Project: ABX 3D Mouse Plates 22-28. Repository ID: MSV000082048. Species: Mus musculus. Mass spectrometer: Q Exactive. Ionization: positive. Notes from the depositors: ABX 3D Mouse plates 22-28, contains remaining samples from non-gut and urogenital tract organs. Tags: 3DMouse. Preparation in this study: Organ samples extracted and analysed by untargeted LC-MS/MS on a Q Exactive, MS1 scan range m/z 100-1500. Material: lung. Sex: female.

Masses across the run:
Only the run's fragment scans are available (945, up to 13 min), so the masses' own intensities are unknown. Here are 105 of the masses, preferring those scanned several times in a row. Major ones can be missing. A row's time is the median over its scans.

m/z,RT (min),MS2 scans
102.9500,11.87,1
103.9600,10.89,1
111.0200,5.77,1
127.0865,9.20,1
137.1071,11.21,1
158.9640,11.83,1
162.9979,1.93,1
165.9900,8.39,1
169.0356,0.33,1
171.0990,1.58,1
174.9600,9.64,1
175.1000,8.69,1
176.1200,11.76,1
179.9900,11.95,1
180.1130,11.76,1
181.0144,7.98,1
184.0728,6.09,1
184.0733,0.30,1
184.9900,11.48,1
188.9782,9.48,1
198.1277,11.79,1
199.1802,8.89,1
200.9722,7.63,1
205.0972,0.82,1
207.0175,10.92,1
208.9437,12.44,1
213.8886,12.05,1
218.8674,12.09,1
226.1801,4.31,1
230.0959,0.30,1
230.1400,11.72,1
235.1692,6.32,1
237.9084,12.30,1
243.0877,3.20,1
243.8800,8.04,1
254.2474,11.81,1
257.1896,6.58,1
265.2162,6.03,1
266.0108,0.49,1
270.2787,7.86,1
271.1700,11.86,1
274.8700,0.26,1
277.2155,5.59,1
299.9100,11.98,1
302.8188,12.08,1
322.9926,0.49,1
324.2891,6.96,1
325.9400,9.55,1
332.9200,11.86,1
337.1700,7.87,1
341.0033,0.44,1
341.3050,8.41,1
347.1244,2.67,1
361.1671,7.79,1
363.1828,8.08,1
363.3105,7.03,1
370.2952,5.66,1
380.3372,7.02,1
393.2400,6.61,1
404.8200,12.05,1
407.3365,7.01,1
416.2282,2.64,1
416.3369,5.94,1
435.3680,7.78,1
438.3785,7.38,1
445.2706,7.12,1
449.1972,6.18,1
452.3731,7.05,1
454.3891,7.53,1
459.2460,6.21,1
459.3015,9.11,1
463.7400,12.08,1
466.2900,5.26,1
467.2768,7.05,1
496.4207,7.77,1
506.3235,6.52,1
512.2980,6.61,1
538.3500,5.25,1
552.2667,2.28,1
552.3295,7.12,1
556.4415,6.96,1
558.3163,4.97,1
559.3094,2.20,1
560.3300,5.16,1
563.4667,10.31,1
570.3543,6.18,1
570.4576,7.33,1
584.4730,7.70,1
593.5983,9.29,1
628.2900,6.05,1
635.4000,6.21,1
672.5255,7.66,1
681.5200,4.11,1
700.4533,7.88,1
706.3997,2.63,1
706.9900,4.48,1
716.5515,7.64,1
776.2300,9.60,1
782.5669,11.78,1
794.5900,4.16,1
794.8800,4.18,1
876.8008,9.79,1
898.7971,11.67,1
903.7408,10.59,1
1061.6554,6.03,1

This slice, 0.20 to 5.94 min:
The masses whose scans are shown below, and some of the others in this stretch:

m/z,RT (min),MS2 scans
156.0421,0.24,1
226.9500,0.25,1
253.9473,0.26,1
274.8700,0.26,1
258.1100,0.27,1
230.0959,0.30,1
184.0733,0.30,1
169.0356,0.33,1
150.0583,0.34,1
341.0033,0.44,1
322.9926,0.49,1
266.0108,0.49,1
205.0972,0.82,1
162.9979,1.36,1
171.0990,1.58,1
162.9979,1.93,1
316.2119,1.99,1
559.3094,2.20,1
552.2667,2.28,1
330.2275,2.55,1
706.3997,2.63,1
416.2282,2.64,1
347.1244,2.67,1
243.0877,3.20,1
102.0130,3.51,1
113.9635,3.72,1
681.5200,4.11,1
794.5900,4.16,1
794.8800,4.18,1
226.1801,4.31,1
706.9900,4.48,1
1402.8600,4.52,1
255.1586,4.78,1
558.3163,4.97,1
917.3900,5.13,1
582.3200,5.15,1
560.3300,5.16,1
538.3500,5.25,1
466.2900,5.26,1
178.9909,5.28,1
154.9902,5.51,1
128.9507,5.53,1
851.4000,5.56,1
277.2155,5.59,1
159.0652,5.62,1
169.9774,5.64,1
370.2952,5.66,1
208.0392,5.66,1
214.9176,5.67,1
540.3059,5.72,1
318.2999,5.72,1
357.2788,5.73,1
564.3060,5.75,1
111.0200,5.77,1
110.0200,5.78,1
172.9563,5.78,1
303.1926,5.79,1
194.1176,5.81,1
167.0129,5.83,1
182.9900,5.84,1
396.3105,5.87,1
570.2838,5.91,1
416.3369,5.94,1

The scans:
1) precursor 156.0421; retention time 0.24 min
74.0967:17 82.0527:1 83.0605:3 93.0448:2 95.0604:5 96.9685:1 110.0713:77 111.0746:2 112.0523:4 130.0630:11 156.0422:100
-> Reads as inorganic or metal-containing ion. A better scan would help confirm this. Estimated probability 0.78.

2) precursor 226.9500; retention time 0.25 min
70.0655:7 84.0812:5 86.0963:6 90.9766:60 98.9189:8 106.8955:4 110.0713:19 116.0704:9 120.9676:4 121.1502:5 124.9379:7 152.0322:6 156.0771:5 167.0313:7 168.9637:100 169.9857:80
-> No confident formula. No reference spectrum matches.

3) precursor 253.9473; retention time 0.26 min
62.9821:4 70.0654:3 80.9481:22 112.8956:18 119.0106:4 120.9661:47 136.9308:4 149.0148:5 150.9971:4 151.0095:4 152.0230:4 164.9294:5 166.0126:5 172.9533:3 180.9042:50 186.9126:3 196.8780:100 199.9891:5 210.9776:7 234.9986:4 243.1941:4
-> Reads as inorganic or metal-containing ion. Estimated probability 0.80.

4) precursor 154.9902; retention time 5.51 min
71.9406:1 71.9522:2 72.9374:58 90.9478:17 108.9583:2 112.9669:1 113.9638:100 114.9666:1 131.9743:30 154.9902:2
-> Reads as inorganic or metal-containing ion. Estimated probability 0.80.

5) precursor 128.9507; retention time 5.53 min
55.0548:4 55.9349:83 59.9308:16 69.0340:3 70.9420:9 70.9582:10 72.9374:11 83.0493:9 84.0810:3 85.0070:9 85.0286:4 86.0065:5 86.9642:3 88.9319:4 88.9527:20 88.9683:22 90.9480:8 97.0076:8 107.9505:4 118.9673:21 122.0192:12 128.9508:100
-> Reads as inorganic or metal-containing ion. Estimated probability 0.80.

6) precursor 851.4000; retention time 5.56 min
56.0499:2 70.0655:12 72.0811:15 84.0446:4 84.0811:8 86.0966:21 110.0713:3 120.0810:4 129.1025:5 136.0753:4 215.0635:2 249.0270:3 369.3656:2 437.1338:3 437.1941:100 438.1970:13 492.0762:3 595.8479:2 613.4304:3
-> Fragments with one fitting formula: 129.1025 C6H13N2O+, 86.0966 C5H12N+, 84.0811 C5H10N+, 72.0811 C4H10N+, 70.0655 C4H8N+. Commonly read as 86.0966 (leucine or isoleucine immonium), though other structures fit. No confident formula. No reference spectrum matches.

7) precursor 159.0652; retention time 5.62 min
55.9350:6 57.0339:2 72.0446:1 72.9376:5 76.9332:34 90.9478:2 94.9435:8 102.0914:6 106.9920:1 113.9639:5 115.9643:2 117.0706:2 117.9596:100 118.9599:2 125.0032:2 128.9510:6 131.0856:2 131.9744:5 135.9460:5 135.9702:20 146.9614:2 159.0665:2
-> Tentative composition C7H11O4+. A better scan would help confirm this. Some main peaks are unassigned, so the spectrum may be mixed.

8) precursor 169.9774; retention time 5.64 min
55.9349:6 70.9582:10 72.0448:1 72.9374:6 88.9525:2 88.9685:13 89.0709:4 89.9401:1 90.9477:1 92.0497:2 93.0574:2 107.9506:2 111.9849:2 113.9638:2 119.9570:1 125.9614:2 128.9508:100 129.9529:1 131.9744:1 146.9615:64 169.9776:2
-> Reads as inorganic or metal-containing ion. Estimated probability 0.80.

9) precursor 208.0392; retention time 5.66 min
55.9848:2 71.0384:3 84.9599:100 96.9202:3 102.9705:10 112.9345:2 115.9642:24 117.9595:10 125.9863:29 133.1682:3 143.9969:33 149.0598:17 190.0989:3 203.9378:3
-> Likely calcium adduct ion: CaC7H10N3O2+. Estimated probability 0.80.

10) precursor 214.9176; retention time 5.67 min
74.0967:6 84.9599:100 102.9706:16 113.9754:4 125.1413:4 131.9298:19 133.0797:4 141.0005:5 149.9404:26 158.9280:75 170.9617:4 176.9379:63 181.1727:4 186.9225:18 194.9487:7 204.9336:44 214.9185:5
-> Reads as inorganic or metal-containing ion. Estimated probability 0.80.

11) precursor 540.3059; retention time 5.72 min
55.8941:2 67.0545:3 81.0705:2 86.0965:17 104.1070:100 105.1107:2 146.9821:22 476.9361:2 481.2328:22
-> Ion C26H48NNaO7P+, likely [M+Na]+ of C26H48NO7P; structure open. Estimated probability 0.97. Class: Glycerophospholipids.
Peak formulas, by exact mass: 86.0965 C5H12N+ | 104.1070 C5H14NO+ | 146.9821 C2H5NaO4P+ | 481.2328 C23H39NaO7P+ (C3H9N lost)

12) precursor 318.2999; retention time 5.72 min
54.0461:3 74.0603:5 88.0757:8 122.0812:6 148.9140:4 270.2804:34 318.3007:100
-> Ion formula C18H40NO3+; adduct and structure open.

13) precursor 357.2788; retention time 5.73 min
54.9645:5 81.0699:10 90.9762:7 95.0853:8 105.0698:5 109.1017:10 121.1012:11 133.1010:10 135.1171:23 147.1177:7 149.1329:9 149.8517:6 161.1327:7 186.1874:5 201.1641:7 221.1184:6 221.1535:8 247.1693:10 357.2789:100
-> Ion formula C24H37O2+; adduct and structure open. Estimated probability 0.99. Class: Steroids and steroid derivatives.
Peak formulas, by exact mass: 81.0699 C6H9+ | 95.0853 C7H11+ | 105.0698 C8H9+ | 109.1017 C8H13+ | 121.1012 C9H13+ | 133.1010 C10H13+ | 135.1171 C10H15+ | 147.1177 C11H15+ | 149.1329 C11H17+ | 161.1327 C12H17+ (C12H20O2 lost) | 201.1641 C15H21+ (C9H16O2 lost) | 221.1535 C14H21O2+ (C10H16 lost) | 247.1693 C16H23O2+ (C8H14 lost) | 357.2789 precursor
Chance of each structure: CC(CCC(=O)O)C1CCC2C3CCC4CC(O)CCC4(C)C3C(O)CC12C as [M+H-2H2O]+: 0.05 | CC(CCC(=O)O)C1CCC2C3C(O)CC4C=CCCC4(C)C3CCC12C as [M+H-H2O]+: 0.04 | Deoxycholic acid, CC(CCC(=O)O)C1CCC2C3CCC4CC(O)CCC4(C)C3CC(O)C12C as [M+H-2H2O]+: 0.04 | CC(CCC(=O)O)C1CCC2C3CCC4CC=CCC4(C)C3CC(O)C12C as [M+H-H2O]+ (in silico): 0.03 | not listed: 0.84

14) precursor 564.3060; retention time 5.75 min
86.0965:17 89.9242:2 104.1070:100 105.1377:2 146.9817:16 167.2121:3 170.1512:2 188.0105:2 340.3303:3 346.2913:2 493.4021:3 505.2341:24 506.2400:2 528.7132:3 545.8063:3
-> A weak lead: LPC 20:5, C28H48NO7P, [M+Na]+. Estimated probability 0.66.
Peak formulas, by exact mass: 86.0965 C5H12N+ | 104.1070 C5H14NO+ | 146.9817 C2H5NaO4P+ | 505.2341 C25H39NaO7P+ (C3H9N lost)

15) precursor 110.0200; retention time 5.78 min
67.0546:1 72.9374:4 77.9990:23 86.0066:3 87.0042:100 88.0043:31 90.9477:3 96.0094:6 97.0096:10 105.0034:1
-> Reads as inorganic or metal-containing ion. A better scan would help confirm this. Estimated probability 0.89.

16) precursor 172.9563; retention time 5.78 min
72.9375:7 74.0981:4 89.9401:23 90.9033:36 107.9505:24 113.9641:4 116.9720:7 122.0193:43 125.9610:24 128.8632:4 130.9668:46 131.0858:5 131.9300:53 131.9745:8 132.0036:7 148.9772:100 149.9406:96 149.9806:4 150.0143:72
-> Reads as inorganic or metal-containing ion. Estimated probability 0.80.

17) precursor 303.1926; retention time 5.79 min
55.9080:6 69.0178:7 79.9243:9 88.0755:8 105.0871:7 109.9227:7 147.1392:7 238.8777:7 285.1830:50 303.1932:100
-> Tentative composition C17H28NaO3+. A better scan would help confirm this.

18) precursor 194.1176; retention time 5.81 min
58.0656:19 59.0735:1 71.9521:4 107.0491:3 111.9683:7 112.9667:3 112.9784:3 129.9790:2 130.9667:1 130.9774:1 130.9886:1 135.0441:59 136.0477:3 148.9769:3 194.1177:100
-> Ion formula C11H16NO2+; adduct and structure open. A better scan would help confirm this. Estimated probability 0.97.
Peak formulas, by exact mass: 58.0656 C3H8N+ (C8H8O2 lost) | 107.0491 C7H7O+ (C4H9NO lost) | 135.0441 C8H7O2+ (C3H9N lost) | 194.1177 precursor
Chance of each structure for C11H16NO2 [M]+: (4-carboxyphenyl)methyl-trimethylazanium, C[N+](C)(C)Cc1ccc(C(=O)O)cc1: 0.47 | not listed: 0.53

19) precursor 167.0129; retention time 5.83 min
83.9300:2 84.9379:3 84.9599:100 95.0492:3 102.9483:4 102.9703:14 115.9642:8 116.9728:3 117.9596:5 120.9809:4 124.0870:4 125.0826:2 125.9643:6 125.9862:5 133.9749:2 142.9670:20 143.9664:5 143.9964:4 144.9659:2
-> Reads as inorganic or metal-containing ion. Estimated probability 0.80.

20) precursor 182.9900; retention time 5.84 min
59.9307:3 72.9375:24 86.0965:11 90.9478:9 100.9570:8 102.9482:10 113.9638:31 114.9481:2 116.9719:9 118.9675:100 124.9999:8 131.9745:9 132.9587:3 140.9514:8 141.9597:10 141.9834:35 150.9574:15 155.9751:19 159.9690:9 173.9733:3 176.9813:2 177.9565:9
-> Reads as inorganic or metal-containing ion. Estimated probability 0.80.

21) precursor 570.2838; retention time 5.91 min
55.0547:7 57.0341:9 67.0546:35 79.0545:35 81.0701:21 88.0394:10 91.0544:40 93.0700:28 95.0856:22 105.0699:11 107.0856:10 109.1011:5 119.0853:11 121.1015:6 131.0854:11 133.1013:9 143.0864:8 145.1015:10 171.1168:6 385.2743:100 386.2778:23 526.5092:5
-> Likely the lipid LPS 22:6 (C28H44NO9P, [M+H]+). Estimated probability 0.87.
Peak formulas, by exact mass: 55.0547 C4H7+ | 57.0341 C3H5O+ | 67.0546 C5H7+ | 79.0545 C6H7+ | 81.0701 C6H9+ | 88.0394 C3H6NO2+ | 91.0544 C7H7+ | 93.0700 C7H9+ | 95.0856 C7H11+ | 105.0699 C8H9+ | 107.0856 C8H11+ | 109.1011 C8H13+ | 119.0853 C9H11+ | 121.1015 C9H13+ | 131.0854 C10H11+ | 133.1013 C10H13+ | 143.0864 C11H11+ | 145.1015 C11H13+ | 171.1168 C13H15+ | 385.2743 C25H37O3+ (C3H8NO6P lost)

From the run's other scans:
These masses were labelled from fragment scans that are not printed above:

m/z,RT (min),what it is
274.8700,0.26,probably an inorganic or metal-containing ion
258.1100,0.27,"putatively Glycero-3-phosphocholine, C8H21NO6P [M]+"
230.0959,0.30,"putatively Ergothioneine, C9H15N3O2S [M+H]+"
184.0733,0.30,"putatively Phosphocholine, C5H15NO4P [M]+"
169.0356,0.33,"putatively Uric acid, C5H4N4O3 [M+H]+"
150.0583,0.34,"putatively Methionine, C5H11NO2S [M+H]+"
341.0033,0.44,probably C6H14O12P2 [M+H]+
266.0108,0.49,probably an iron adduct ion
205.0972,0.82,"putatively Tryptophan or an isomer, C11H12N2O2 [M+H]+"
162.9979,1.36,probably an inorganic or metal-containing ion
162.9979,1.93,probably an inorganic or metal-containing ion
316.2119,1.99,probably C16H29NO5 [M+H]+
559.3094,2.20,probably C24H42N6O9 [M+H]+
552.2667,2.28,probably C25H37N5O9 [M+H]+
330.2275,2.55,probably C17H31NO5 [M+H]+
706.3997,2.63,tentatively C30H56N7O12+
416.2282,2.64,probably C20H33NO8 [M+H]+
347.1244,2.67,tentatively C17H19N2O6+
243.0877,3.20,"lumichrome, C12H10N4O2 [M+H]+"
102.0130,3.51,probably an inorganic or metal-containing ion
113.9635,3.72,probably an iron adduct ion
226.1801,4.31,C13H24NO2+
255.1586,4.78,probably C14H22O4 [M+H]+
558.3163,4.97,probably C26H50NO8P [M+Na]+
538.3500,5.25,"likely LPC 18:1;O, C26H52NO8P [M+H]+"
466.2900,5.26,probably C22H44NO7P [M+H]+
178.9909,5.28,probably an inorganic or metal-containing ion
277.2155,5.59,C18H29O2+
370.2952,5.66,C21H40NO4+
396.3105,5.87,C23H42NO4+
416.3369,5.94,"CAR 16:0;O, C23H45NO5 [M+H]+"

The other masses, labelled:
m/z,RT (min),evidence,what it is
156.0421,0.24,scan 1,probably an inorganic or metal-containing ion
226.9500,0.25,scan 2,unassigned
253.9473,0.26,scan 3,probably an inorganic or metal-containing ion
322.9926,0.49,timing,probably [M+H-H2O]+ of the molecule that gives 341.0033 (C6H14O12P2)
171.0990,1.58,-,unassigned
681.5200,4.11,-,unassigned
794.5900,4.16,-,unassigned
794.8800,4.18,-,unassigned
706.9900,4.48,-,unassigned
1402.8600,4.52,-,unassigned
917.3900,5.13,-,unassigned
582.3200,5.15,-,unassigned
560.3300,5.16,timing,probably [M+Na]+ of the molecule that gives 538.3500 (likely LPC 18:1;O)
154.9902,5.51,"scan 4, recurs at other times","probably an inorganic or metal-containing ion (perhaps background, or a peak's tail)"
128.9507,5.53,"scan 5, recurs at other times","probably an inorganic or metal-containing ion (perhaps background, or a peak's tail)"
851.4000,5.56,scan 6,unassigned
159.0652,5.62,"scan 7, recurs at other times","tentatively C7H11O4+ (the spectrum may be mixed) (perhaps background, or a peak's tail)"
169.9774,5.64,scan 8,probably an inorganic or metal-containing ion
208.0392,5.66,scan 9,probably a calcium adduct ion
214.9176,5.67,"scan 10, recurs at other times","probably an inorganic or metal-containing ion (perhaps background, or a peak's tail)"
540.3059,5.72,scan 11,probably C26H48NO7P [M+Na]+
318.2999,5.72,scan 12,probably C18H40NO3+
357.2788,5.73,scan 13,C24H37O2+
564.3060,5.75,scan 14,"tentatively LPC 20:5, C28H48NO7P [M+Na]+"
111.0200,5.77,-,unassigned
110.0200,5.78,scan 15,probably an inorganic or metal-containing ion
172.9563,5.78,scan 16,probably an inorganic or metal-containing ion
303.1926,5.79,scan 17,tentatively C17H28NaO3+
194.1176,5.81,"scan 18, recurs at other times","probably C11H16NO2+ (perhaps background, or a peak's tail)"
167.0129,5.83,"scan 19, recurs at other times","probably an inorganic or metal-containing ion (perhaps background, or a peak's tail)"
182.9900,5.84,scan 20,probably an inorganic or metal-containing ion
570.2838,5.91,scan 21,"likely LPS 22:6, C28H44NO9P [M+H]+"

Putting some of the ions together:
- At 0.44 min, 2 masses probably come from one molecule, C6H14O12P2: 341.0033 [M+H]+ and 322.9926 [M+H-H2O]+.
- At 5.25 min, 2 masses probably come from one molecule, likely LPC 18:1;O (C26H52NO8P): 538.3500 [M+H]+ and 560.3300 [M+Na]+.